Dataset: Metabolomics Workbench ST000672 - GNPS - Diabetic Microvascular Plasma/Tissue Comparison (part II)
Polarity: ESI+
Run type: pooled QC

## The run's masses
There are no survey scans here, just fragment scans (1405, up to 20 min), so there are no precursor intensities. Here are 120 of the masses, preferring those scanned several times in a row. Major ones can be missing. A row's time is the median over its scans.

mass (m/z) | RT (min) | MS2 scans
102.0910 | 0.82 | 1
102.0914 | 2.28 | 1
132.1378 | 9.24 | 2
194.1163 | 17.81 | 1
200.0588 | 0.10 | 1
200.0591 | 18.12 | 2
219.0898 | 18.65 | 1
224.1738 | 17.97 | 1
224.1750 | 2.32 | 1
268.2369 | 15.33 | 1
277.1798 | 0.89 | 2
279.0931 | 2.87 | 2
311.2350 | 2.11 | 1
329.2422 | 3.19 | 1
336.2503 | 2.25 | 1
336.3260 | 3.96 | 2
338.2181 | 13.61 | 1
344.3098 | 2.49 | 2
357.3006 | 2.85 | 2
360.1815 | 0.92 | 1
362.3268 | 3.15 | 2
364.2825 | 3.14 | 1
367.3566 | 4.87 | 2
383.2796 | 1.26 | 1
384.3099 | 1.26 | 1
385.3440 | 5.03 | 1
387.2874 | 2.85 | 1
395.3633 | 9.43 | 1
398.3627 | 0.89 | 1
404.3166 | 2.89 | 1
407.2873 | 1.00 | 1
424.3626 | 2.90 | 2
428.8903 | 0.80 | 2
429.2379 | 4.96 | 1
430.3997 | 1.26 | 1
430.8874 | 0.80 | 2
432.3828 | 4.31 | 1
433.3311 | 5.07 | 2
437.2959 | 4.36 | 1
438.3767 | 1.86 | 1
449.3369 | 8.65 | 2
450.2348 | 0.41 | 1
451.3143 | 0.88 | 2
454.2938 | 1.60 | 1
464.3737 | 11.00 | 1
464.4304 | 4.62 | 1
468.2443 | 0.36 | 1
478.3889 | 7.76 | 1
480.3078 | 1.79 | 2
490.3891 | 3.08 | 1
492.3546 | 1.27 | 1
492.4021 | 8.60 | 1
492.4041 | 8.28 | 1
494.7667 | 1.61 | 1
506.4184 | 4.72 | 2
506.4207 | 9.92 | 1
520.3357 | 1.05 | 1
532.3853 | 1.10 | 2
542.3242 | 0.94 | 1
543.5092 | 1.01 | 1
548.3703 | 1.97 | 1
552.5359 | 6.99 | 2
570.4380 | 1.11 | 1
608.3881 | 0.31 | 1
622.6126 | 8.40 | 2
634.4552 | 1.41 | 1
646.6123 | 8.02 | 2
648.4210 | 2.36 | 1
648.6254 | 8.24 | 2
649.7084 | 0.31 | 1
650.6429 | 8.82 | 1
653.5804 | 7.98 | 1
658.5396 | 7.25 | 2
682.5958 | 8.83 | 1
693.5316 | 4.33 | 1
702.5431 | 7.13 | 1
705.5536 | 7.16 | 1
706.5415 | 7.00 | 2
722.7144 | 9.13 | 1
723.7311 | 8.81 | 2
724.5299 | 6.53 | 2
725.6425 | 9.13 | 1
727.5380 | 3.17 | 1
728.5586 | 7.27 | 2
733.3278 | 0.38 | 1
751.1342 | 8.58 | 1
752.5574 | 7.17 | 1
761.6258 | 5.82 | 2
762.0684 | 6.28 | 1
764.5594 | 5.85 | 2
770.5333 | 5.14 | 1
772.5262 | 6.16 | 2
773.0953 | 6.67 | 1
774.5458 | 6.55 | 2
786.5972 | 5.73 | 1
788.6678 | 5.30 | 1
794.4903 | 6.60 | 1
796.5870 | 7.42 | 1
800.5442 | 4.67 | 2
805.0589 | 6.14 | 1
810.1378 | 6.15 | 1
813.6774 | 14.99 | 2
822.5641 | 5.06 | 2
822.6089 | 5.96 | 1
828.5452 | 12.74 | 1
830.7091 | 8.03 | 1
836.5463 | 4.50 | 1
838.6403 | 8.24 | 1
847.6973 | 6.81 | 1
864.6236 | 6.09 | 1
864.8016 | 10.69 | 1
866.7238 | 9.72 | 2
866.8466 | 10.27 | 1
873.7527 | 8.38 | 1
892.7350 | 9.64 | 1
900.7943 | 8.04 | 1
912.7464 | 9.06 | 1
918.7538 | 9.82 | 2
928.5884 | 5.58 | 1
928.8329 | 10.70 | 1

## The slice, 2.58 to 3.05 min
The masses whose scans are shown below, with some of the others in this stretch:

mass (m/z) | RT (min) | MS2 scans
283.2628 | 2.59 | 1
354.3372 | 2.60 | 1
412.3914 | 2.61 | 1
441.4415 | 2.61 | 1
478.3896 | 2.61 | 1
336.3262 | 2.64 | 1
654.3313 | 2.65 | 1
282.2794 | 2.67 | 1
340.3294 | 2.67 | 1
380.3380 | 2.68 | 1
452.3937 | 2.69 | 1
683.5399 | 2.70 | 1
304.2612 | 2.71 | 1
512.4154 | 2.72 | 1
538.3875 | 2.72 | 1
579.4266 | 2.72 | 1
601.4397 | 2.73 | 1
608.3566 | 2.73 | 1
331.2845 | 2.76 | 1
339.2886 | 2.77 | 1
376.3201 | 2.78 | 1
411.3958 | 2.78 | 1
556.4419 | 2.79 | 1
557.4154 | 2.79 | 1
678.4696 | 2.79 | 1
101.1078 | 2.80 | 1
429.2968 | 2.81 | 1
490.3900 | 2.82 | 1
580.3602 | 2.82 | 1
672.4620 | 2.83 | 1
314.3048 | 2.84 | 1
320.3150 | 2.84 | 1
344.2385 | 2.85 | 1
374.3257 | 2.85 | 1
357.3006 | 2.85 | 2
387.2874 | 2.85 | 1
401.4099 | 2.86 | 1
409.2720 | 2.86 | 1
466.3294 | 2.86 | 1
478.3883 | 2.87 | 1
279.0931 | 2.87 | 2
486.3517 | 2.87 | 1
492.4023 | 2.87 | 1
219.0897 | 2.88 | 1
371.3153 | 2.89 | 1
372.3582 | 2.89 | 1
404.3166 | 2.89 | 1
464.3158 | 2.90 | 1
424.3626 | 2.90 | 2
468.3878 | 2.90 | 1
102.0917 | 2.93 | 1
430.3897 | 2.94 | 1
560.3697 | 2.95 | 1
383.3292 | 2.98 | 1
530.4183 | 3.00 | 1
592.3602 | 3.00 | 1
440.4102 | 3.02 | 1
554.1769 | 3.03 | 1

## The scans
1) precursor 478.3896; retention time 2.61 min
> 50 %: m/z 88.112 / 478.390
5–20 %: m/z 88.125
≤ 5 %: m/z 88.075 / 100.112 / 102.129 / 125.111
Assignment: Composition C29H52NO4+; not identified further. (p = 0.97).
Fragment ions:
88.075 C4H10NO+
88.112 C5H14N+
100.112 C6H14N+
478.390 precursor

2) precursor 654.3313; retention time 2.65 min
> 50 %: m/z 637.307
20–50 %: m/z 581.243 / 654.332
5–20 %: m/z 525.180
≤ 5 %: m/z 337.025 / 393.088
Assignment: [M+NH4]+ of C33H50O8P2; best candidate, uncertain: CC(C)(C)c1ccc(OP2(=O)OCC3(CO2)COP(=O)(Oc2ccc(C(C)(C)C)cc2C(C)(C)C)OC3)c(C(C)(C)C)c1. (p = 0.63).
Structure candidates for C33H50O8P2 [M+NH4]+, most likely first:
CC(C)(C)c1ccc(OP2(=O)OCC3(CO2)COP(=O)(Oc2ccc(C(C)(C)C)cc2C(C)(C)C)OC3)c(C(C)(C)C)c1 (0.63)
something else (0.37)
Fragment ions:
525.180 C25H35O8P2+
581.243 C29H43O8P2+ loss of C4H11N
637.307 C33H51O8P2+ loss of NH3
654.332 precursor

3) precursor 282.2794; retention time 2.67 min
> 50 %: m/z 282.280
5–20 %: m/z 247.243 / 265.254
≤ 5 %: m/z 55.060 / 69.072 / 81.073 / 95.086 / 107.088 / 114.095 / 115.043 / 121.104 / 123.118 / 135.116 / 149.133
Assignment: Composition C18H36NO+; not identified further.

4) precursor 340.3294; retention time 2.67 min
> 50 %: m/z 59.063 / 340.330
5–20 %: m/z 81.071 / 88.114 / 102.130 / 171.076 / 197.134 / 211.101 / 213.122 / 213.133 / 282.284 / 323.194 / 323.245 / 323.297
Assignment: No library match. No formula scored well.

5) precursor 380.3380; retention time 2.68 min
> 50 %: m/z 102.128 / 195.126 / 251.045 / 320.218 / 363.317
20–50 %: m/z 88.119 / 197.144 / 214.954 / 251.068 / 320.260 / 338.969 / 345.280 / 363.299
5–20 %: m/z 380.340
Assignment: Tentative composition C20H46NO5+.

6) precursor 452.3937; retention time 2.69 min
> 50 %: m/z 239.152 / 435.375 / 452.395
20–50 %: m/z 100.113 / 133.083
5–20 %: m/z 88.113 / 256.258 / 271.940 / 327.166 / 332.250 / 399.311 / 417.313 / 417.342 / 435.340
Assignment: Tentative composition C24H54NO6+.

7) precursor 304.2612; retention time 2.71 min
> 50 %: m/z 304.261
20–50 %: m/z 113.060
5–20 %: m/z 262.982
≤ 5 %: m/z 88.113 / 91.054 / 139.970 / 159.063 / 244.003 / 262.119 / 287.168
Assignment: Composition C18H35NNaO+; not identified further. Another ion of the same compound would help confirm this.

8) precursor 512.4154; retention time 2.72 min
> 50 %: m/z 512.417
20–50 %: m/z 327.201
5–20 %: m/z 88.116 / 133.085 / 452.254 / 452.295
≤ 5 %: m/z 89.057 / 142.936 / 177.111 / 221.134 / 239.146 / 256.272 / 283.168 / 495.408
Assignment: [M+NH4]+ of C26H54O8; a weak lead is Dodecylheptaglycol, CCCCCCCCCCCCOCCOCCOCCOCCOCCOCCOCCO or something close to it. (p = 0.51).
Structure candidates for C26H54O8 [M+NH4]+, most likely first:
Dodecylheptaglycol, CCCCCCCCCCCCOCCOCCOCCOCCOCCOCCOCCO (0.39)
something else (0.61)
Fragment ions:
327.201 C14H31O8+
512.417 precursor

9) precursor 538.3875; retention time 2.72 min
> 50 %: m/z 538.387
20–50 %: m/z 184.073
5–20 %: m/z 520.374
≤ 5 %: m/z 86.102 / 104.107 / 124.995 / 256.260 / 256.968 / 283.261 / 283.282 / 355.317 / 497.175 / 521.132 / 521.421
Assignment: Level 3: LPC 19:0 | C27H56NO7P | [M+H]+. Branching and the place of the chain on the backbone are not determined.
Fragment ions:
104.107 C5H14NO+
184.073 C5H15NO4P+
520.374 C27H55NO6P+ loss of H2O
538.387 precursor

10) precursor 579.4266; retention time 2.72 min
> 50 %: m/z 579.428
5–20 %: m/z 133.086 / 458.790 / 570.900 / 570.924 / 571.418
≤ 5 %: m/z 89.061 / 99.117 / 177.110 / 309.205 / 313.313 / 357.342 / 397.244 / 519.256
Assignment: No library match. No formula scored well. By mass alone: 99.117 C7H15+, 89.061 C4H9O2+. Commonly read as 89.061 (polyethylene glycol unit), though other structures fit.

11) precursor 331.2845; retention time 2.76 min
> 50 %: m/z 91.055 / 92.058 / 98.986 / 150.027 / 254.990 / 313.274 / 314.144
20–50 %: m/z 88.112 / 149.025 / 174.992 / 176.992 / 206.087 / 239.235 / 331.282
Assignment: Tentative composition C19H39O4+. Much of the strong signal is not assigned to this ion.

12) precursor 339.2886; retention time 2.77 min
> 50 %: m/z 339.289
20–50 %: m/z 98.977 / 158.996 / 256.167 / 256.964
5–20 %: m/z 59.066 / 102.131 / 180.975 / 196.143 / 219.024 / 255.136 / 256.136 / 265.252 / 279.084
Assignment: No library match. No formula scored well.

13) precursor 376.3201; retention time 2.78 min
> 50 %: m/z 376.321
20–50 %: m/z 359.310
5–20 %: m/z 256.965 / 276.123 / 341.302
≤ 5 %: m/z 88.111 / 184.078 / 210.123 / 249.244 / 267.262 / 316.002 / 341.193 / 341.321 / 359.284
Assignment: Tentative composition C22H43NNaO2+. Another ion of the same compound would help confirm this.

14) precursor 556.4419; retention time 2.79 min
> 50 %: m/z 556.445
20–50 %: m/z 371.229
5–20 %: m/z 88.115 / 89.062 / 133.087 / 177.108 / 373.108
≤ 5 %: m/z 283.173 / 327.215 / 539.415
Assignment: Likely formula C28H58O9 ([M+NH4]+, ion C28H62NO9+). (p = 0.87). Likely class: Organooxygen compounds. This scan alone may not settle the call.
Structure candidates for C28H58O9 [M+NH4]+, most likely first:
Octaethylene glycol monododecyl ether, CCCCCCCCCCCCOCCOCCOCCOCCOCCOCCOCCOCCO (0.41)
CCCCCCOCCOCCOCCOCCOCCOCCOCCOCCOCCCCCC (0.03)
something else (0.56)
Fragment ions:
133.087 C6H13O3+
371.229 C16H35O9+
539.415 C28H59O9+ loss of NH3
556.445 precursor

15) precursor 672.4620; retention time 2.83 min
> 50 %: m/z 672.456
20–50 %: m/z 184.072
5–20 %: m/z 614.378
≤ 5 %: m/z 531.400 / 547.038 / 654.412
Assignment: PC 28:3, C36H66NO8P, [M+H]+; phosphatidylcholine by its class-specific fragments. Only the total of carbons and double bonds is known.
Fragment ions:
184.072 C5H15NO4P+
672.456 precursor

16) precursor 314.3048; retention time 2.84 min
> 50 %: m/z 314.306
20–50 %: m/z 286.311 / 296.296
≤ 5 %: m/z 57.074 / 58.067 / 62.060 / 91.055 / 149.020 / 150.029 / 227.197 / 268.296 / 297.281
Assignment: Likely formula C19H39NO2 ([M+H]+, ion C19H40NO2+). (p = 0.81).
Fragment ions:
286.311 C18H40NO+ loss of CO
296.296 C19H38NO+ loss of H2O
314.306 precursor

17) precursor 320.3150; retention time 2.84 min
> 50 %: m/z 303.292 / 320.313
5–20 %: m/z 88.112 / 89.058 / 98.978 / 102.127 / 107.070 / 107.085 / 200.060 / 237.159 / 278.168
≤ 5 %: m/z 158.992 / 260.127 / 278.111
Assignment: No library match. No formula scored well. By mass alone: 107.085 C8H11+, 107.070 C4H11O3+, 102.127 C6H16N+, 88.112 C5H14N+.

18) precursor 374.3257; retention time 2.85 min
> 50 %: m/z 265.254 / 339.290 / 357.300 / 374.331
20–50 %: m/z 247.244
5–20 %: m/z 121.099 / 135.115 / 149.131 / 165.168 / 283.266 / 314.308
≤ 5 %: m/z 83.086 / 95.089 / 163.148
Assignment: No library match. Ranked ion formulas (unconfirmed): C21H44NO4+ 0.91. The first would be C21H40O4 as [M+NH4]+. Under C21H44NO4+: fragments: 357.300 C21H41O4+, 339.290 C21H39O3+, 265.254 C18H33O+, 163.148 C12H19+, 83.086 C6H11+. Losses from the precursor: NH3 to 357.300, H2O + NH3 to 339.290.

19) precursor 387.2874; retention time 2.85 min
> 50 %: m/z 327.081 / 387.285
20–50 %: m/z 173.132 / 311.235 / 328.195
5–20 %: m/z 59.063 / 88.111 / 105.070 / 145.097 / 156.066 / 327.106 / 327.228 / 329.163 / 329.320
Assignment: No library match. No formula scored well. By mass alone: 173.132 C13H17+, 156.066 C7H10NO3+, 145.097 C6H13N2O2+, 105.070 C8H9+.

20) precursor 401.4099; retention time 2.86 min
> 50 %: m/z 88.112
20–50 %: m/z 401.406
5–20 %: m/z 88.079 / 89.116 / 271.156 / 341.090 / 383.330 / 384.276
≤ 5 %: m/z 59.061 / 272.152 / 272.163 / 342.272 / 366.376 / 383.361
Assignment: Tentative composition C24H53N2O2+. Another ion of the same compound would help confirm this. (p = 0.68).
Fragment ions:
88.112 C5H14N+
401.406 precursor

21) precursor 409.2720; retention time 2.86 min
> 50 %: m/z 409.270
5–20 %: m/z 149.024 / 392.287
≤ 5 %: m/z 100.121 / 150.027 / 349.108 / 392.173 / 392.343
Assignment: Tentative composition C25H38NaO3+. Another ion of the same compound would help confirm this.

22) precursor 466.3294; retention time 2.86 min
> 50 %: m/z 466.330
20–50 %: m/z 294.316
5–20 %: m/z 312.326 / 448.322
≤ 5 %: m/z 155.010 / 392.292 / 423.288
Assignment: Likely formula C23H48NO6P ([M+H]+, ion C23H49NO6P+). (p = 0.98).
Fragment ions:
294.316 C20H40N+
312.326 C20H42NO+
392.292 C20H43NO4P+ loss of C3H6O2
423.288 C21H44O6P+ loss of C2H5N
466.330 precursor

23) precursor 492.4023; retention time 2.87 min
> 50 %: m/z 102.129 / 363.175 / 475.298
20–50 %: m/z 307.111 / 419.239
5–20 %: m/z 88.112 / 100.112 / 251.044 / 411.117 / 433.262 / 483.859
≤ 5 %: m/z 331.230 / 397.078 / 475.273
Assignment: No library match. No formula scored well. By mass alone: 100.112 C6H14N+, 88.112 C5H14N+.

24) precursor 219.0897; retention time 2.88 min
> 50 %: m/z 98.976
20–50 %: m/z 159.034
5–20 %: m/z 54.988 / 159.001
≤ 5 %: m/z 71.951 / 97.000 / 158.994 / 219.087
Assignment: Reads as metal adduct ion. (p = 0.71)

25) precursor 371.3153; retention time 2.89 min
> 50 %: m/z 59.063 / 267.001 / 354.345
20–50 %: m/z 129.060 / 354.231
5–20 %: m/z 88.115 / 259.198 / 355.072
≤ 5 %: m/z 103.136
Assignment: Reads as siloxane background ion. This scan alone may not settle the call. (p = 0.93)

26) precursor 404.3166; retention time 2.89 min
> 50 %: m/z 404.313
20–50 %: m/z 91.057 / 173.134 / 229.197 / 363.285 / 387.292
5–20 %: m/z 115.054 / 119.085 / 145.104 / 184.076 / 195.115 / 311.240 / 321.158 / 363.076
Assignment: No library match. No formula scored well. Losses from the precursor: NH3 to 387.292. By mass alone: 119.085 C9H11+, 115.054 C9H7+.

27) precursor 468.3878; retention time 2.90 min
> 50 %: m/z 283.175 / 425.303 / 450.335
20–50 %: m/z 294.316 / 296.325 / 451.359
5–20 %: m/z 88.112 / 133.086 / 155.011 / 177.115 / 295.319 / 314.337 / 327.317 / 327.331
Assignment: Composition C24H54NO7+; not identified further. This scan alone may not settle the call.

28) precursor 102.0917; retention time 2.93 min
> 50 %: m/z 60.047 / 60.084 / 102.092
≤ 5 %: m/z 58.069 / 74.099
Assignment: Tentative composition C5H12NO+.

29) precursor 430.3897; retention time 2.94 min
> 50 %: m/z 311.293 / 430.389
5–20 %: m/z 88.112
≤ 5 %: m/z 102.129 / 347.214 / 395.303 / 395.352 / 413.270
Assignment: Tentative composition C25H52NO4+. This scan alone may not settle the call. (p = 0.72).
Fragment ions:
88.112 C5H14N+
102.129 C6H16N+
311.293 C20H39O2+
430.389 precursor

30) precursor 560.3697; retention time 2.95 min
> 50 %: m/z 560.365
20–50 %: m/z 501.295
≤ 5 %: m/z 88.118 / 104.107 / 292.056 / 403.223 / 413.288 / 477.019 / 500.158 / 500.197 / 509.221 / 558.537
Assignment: Likely formula C27H56NO7P ([M+Na]+, ion C27H56NNaO7P+). (p = 0.95). Likely class: Glycerophospholipids.
Fragment ions:
104.107 C5H14NO+
403.223 C18H37NaO6P+
501.295 C24H47NaO7P+ loss of C3H9N
560.365 precursor

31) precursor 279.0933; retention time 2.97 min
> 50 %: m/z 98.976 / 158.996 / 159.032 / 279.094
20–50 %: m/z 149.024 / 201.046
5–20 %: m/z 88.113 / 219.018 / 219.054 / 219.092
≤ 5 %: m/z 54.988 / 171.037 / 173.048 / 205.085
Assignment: Composition C18H16OP+; not identified further. Much of the strong signal is not assigned to this ion.

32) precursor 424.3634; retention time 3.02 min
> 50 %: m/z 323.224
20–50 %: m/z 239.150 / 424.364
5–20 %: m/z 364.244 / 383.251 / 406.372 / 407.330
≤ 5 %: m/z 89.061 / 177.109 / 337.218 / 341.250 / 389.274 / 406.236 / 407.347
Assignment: Composition C22H50NO6+; not identified further. This scan alone may not settle the call. Much of the strong signal is not assigned to this ion.

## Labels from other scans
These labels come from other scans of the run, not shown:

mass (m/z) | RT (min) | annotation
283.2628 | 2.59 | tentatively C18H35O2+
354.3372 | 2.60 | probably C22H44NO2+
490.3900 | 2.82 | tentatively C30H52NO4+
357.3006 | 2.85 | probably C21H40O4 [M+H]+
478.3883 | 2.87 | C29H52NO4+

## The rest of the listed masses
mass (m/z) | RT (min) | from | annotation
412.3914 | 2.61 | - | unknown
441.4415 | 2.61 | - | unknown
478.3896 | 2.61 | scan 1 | C29H52NO4+
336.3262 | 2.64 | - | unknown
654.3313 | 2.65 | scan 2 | tentatively CC(C)(C)c1ccc(OP2(=O)OCC3(CO2)COP(=O)(Oc2ccc(C(C)(C)C)cc2C(C)(C)C)OC3)c(C(C)(C)C)c1, C33H50O8P2 [M+NH4]+, usually a lab contaminant
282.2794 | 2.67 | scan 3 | probably C18H36NO+
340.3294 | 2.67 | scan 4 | unknown
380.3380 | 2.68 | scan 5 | tentatively C20H46NO5+, in a PEG-type series, so probably a contaminant
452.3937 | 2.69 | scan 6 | tentatively C24H54NO6+
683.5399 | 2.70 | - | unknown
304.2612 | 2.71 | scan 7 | probably C18H35NNaO+
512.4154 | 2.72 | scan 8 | tentatively Dodecylheptaglycol or an isomer, C26H54O8 [M+NH4]+, usually a lab contaminant
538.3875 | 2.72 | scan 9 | LPC 19:0, C27H56NO7P [M+H]+
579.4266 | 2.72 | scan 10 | unknown
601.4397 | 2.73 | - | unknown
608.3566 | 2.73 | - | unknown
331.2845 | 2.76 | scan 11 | tentatively C19H39O4+ (the spectrum may be mixed)
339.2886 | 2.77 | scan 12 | unknown
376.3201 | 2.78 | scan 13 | tentatively C22H43NNaO2+
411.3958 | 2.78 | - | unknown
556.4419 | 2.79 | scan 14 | probably C28H58O9 [M+NH4]+, in a PEG-type series, so probably a contaminant
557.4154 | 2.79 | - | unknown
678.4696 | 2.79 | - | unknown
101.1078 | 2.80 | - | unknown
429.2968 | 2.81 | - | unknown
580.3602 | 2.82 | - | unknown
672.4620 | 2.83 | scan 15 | PC 28:3, C36H66NO8P [M+H]+
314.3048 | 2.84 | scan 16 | probably C19H39NO2 [M+H]+
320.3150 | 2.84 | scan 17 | unknown
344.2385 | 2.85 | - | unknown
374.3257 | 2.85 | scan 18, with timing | probably [M+NH4]+ of the molecule that gives 357.3006 (C21H40O4)
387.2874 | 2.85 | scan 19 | unknown
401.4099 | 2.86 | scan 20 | tentatively C24H53N2O2+
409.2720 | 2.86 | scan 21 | tentatively C25H38NaO3+
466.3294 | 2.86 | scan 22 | probably C23H48NO6P [M+H]+
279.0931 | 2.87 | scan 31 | probably C18H16OP+ (the spectrum may be mixed)
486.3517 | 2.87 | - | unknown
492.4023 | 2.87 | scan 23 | unknown
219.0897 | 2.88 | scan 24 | probably a metal adduct ion
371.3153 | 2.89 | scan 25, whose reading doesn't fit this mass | unknown
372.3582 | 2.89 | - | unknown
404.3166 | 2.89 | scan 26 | unknown
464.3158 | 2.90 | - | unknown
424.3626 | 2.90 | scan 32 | probably C22H50NO6+ (the spectrum may be mixed), in a PEG-type series, so probably a contaminant
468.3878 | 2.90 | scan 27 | probably C24H54NO7+, in a PEG-type series, so probably a contaminant
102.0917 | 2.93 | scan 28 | tentatively C5H12NO+
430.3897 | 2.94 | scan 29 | tentatively C25H52NO4+
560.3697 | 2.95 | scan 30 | probably C27H56NO7P [M+Na]+
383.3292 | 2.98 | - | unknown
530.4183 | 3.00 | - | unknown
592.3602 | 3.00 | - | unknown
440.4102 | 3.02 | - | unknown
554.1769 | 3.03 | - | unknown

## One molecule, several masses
- At 2.85 min, 2 masses probably come from one molecule, C21H40O4: 357.3006 [M+H]+ and 374.3257 [M+NH4]+.